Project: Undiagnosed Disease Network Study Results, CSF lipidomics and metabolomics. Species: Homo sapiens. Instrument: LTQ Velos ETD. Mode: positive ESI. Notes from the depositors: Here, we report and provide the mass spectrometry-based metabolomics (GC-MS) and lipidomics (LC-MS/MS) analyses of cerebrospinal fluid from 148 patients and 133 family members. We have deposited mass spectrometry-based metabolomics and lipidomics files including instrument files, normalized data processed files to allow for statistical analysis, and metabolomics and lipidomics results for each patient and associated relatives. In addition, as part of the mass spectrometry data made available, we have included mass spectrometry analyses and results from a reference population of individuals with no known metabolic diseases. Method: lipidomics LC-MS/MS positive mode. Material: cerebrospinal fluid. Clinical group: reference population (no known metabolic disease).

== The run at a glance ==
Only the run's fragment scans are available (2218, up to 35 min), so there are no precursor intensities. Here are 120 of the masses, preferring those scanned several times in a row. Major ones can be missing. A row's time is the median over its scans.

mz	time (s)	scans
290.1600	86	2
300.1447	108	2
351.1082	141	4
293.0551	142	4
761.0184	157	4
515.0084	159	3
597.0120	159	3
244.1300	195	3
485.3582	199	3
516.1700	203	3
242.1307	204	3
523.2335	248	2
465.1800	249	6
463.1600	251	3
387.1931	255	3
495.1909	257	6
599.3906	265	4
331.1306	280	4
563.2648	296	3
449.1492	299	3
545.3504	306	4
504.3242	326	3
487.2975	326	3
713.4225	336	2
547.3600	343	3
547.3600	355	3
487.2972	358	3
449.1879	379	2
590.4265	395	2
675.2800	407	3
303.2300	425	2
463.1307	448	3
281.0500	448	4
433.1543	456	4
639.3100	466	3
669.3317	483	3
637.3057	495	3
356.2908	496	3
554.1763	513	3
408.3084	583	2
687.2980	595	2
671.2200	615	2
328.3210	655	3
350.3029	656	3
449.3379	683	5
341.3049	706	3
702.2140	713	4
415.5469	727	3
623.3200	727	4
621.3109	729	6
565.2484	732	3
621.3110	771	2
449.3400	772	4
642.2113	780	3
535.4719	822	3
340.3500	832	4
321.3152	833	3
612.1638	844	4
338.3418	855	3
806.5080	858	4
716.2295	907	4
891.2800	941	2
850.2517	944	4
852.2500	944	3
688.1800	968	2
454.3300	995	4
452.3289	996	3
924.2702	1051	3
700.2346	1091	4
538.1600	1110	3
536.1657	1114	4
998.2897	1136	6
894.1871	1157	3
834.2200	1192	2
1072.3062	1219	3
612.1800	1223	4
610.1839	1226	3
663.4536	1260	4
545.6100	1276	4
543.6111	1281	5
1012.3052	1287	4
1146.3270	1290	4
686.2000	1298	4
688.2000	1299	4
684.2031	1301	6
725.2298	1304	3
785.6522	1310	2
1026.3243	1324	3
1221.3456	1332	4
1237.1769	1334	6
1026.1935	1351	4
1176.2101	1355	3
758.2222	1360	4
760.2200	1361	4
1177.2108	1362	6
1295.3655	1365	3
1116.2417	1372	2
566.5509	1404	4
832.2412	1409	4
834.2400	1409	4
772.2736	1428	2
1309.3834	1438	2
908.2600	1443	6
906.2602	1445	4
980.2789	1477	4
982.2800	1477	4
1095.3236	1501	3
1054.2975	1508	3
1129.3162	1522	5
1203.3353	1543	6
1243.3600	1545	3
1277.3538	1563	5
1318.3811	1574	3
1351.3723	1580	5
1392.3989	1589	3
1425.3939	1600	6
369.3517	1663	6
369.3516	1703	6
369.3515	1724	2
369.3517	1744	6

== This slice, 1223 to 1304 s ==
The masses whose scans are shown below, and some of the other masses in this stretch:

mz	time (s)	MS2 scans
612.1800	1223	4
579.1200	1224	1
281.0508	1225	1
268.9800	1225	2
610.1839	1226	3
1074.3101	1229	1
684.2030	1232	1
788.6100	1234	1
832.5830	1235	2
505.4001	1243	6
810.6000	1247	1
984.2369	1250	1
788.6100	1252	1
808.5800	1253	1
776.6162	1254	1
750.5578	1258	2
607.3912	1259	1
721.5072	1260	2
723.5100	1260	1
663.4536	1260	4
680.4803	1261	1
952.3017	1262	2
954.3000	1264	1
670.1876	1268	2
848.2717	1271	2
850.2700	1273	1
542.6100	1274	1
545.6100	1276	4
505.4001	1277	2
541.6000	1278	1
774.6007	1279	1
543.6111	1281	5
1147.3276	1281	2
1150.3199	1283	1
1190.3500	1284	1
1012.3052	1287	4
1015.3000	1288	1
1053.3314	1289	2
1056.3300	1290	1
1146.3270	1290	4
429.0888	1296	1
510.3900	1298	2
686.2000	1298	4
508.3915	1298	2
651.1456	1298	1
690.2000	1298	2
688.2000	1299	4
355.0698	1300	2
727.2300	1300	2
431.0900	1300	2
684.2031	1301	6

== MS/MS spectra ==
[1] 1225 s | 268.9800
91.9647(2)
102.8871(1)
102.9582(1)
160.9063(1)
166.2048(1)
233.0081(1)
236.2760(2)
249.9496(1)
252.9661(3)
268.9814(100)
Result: Reads as inorganic or metal-containing ion. This scan alone may not settle the call. (p = 0.75)

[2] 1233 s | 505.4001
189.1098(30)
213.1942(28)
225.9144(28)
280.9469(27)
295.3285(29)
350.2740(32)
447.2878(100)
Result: Ion formula probably C30H53N2O4+. This scan alone may not settle the call.

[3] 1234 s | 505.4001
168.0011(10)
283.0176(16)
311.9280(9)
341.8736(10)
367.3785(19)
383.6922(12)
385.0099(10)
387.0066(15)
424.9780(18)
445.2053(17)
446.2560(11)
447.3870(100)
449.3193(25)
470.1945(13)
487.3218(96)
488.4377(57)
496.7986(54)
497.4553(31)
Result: Ion formula probably C30H53N2O4+. This scan alone may not settle the call.

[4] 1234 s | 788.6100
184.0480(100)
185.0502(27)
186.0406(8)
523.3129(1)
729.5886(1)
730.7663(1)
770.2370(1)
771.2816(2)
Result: Ion formula probably C44H87NO8P+. This scan alone may not settle the call. (p = 0.68).
Fragment ions:
186.0406 C7H8NO5+

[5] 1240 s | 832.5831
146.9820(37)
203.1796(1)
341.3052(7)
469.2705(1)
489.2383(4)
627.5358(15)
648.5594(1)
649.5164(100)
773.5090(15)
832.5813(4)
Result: A weak lead: PC 38:4, C46H84NO8P, [M+Na]+. (p = 0.50).
Fragment ions:
146.9820 C2H5NaO4P+
341.3052 C21H41O3+
489.2383 C25H39NaO6P+
773.5090 C43H75NaO8P+ loss of C3H9N
832.5813 precursor

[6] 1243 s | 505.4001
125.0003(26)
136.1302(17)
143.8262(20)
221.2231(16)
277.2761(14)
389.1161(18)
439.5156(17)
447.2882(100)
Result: Ion formula probably C30H53N2O4+. This scan alone may not settle the call. Some main peaks are unassigned, so the spectrum may be mixed.

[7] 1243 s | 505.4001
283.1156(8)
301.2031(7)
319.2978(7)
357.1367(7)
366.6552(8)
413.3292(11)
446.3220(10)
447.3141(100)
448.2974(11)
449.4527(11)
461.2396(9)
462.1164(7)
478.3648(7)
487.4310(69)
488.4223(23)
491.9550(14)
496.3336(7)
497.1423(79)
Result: Ion formula probably C30H53N2O4+. This scan alone may not settle the call. Some main peaks are unassigned, so the spectrum may be mixed.

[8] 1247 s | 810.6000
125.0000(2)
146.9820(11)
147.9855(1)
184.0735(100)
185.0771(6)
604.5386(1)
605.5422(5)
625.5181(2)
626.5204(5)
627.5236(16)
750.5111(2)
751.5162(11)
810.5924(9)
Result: Ion C46H85NO8P+, likely [M+H]+ of C46H84NO8P; structure open. (p = 0.99). Class: Glycerophospholipids.
Fragment ions:
184.0735 C5H15NO4P+
810.5924 precursor

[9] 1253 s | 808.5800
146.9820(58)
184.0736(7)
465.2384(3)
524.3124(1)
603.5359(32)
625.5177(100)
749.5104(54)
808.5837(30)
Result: Ion formula probably C44H84NNaO8P+. (p = 0.64). Class: Glycerophospholipids.
Fragment ions:
146.9820 C2H5NaO4P+
749.5104 C41H75NaO8P+ loss of C3H9N
808.5837 precursor

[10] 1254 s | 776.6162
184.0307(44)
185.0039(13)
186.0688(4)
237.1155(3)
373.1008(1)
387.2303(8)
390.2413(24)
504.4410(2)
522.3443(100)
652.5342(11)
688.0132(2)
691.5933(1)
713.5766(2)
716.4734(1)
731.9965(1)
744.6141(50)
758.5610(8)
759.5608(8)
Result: The ion is C43H87NO8P+. This scan alone may not settle the call. Some main peaks are unassigned, so the spectrum may be mixed.

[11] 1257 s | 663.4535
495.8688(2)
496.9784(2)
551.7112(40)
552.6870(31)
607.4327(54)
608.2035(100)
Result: The ion is C42H64O4P+. This scan alone may not settle the call. Some main peaks are unassigned, so the spectrum may be mixed.

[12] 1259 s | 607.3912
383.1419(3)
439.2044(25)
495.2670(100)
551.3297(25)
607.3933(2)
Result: Ion C38H56O4P+, likely [M+H]+ of C38H55O4P; structure open. (p = 0.88). Class: Organic phosphoric acids and derivatives.
Ranked candidates for C38H55O4P [M+H]+:
16% CC(C)(C)c1ccc(OP(=O)(Oc2ccc(C(C)(C)C)cc2C(C)(C)C)Oc2ccc(C(C)(C)C)cc2C(C)(C)C)cc1 (in silico)
4% (2-tert-butylphenyl) bis(2,4-ditert-butylphenyl) phosphate, CC(C)(C)c1ccc(OP(=O)(Oc2ccccc2C(C)(C)C)Oc2ccc(C(C)(C)C)cc2C(C)(C)C)c(C(C)(C)C)c1
80% something else
Fragment ions:
439.2044 C26H32O4P+
495.2670 C30H40O4P+
551.3297 C34H48O4P+ loss of C4H8
607.3933 precursor

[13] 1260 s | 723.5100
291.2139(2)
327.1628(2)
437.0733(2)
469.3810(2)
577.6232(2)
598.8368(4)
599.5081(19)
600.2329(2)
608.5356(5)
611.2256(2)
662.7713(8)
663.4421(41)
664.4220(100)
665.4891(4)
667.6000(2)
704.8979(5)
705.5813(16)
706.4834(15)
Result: Losses from the precursor: NH3 to 706.4834. Candidate ion formulas, none certain: C47H67N2O4+, score 0.25; C39H71N4O6S+, score 0.19.

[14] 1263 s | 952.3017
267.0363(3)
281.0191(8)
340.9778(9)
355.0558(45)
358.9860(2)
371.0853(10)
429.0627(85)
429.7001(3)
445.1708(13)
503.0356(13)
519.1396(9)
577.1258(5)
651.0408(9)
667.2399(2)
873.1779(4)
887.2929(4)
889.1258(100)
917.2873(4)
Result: Reads as siloxane background ion. This scan alone may not settle the call. (p = 0.93)

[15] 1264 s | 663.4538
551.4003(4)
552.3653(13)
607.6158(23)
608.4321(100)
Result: Likely Tris(2,4-di-tert-butylphenyl)phosphate, CC(C)(C)c1ccc(OP(=O)(Oc2ccc(C(C)(C)C)cc2C(C)(C)C)Oc2ccc(C(C)(C)C)cc2C(C)(C)C)c(C(C)(C)C)c1 (C42H63O4P, [M+H]+). (p = 0.78). Class: Organic phosphoric acids and derivatives. This scan alone may not settle the call.
Ranked candidates for C42H63O4P [M+H]+:
78% Tris(2,4-di-tert-butylphenyl)phosphate, CC(C)(C)c1ccc(OP(=O)(Oc2ccc(C(C)(C)C)cc2C(C)(C)C)Oc2ccc(C(C)(C)C)cc2C(C)(C)C)c(C(C)(C)C)c1
22% something else

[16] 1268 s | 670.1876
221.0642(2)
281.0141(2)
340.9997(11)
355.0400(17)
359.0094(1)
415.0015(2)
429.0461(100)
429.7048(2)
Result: Reads as siloxane background ion. This scan alone may not settle the call. (p = 0.93)

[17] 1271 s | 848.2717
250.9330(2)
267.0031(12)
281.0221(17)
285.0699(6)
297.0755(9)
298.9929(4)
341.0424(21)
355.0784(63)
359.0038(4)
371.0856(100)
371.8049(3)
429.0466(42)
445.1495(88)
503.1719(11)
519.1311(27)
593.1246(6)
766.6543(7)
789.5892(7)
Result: Reads as siloxane background ion. This scan alone may not settle the call. (p = 0.93)

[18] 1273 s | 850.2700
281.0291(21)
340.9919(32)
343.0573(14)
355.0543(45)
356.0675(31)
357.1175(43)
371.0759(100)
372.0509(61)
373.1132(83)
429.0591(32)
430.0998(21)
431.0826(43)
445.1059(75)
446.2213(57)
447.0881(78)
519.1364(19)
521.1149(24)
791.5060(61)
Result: Reads as siloxane background ion. This scan alone may not settle the call. (p = 0.93)

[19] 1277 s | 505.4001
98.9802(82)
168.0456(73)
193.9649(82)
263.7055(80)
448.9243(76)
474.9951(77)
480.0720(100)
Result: Ion formula probably C30H53N2O4+. This scan alone may not settle the call.

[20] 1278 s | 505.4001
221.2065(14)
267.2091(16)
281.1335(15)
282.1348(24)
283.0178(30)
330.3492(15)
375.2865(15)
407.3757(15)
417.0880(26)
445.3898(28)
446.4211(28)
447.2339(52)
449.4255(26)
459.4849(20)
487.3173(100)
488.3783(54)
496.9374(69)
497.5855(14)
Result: Ion formula probably C30H53N2O4+. This scan alone may not settle the call.

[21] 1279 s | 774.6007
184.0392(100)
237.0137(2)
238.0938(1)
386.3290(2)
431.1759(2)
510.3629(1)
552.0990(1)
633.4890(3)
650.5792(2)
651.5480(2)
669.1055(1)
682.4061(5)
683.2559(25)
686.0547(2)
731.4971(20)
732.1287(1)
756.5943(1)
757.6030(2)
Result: Ion formula probably C43H85NO8P+. (p = 0.64).
Fragment ions:
184.0392 C11H6NO2+

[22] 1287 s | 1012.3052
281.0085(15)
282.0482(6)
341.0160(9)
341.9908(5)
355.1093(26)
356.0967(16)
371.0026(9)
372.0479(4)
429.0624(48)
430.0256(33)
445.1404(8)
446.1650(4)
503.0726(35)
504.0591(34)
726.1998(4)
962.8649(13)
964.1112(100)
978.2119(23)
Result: Reads as siloxane background ion. This scan alone may not settle the call. (p = 0.93)

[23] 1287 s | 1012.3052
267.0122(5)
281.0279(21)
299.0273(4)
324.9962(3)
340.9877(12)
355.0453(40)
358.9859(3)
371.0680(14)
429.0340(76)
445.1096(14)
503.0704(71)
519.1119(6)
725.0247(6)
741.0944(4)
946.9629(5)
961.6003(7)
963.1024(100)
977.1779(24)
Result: Reads as siloxane background ion. This scan alone may not settle the call. (p = 0.93)

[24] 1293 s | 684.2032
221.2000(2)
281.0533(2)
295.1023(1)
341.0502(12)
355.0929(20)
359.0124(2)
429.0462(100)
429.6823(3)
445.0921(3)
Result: Reads as siloxane background ion. This scan alone may not settle the call. (p = 0.93)

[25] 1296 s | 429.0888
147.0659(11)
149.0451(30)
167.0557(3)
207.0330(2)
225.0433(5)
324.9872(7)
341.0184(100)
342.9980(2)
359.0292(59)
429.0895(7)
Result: Reads as siloxane background ion. (p = 0.95)

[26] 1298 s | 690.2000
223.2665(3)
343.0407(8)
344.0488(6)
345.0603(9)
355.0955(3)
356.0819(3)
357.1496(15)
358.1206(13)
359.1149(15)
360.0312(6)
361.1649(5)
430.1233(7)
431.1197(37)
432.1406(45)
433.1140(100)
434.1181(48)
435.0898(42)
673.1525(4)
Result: Candidate ion formulas, none certain: C32H36NO16+, score 0.18.

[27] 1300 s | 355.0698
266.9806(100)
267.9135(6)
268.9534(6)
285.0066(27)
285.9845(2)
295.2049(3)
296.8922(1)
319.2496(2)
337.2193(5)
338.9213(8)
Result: Reads as siloxane background ion. This scan alone may not settle the call. (p = 0.93)

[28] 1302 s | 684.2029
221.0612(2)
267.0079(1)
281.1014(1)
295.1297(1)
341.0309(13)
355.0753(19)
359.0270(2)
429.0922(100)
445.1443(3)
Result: Reads as siloxane background ion. This scan alone may not settle the call. (p = 0.92)

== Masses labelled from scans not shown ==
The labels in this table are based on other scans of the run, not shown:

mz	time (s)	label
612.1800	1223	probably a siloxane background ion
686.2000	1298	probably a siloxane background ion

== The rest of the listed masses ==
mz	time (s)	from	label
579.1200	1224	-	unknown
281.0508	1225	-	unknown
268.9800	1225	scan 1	probably an inorganic or metal-containing ion
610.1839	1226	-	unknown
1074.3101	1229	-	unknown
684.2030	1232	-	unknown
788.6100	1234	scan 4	tentatively C44H87NO8P+
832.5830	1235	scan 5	tentatively PC 38:4, C46H84NO8P [M+Na]+
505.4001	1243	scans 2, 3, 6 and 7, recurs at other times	tentatively C30H53N2O4+ (perhaps background, or a peak's tail)
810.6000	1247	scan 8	probably C46H84NO8P [M+H]+
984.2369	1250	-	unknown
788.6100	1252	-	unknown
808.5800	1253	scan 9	tentatively C44H84NNaO8P+
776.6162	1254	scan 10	probably C43H87NO8P+ (the spectrum may be mixed)
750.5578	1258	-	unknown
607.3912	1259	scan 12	probably C38H55O4P [M+H]+
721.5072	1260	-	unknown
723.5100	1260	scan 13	unknown
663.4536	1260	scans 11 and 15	likely Tris(2,4-di-tert-butylphenyl)phosphate, C42H63O4P [M+H]+, usually a lab contaminant
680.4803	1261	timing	probably [M+NH4]+ of the molecule that gives 663.4536 (likely Tris(2,4-di-tert-butylphenyl)phosphate), usually a lab contaminant
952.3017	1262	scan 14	probably a siloxane background ion
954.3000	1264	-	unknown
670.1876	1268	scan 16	probably a siloxane background ion
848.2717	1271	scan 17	probably a siloxane background ion
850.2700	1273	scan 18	probably a siloxane background ion
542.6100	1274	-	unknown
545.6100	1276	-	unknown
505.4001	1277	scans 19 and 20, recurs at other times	tentatively C30H53N2O4+ (perhaps background, or a peak's tail)
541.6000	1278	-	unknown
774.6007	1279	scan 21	tentatively C43H85NO8P+
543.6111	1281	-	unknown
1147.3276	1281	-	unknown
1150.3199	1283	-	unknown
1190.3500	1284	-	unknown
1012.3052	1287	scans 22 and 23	probably a siloxane background ion
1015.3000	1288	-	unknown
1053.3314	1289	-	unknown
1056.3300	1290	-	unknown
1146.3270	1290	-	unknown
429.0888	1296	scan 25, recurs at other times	probably a siloxane background ion (perhaps background, or a peak's tail)
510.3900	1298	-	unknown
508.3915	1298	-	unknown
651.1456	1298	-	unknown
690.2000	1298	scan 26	unknown
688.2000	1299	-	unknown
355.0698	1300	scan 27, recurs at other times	probably a siloxane background ion (perhaps background, or a peak's tail)
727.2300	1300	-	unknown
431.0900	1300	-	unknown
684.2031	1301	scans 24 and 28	probably a siloxane background ion

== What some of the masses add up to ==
- At 1260 s, 2 masses probably come from one molecule, likely Tris(2,4-di-tert-butylphenyl)phosphate (C42H63O4P), usually a lab contaminant: 663.4536 [M+H]+ and 680.4803 [M+NH4]+.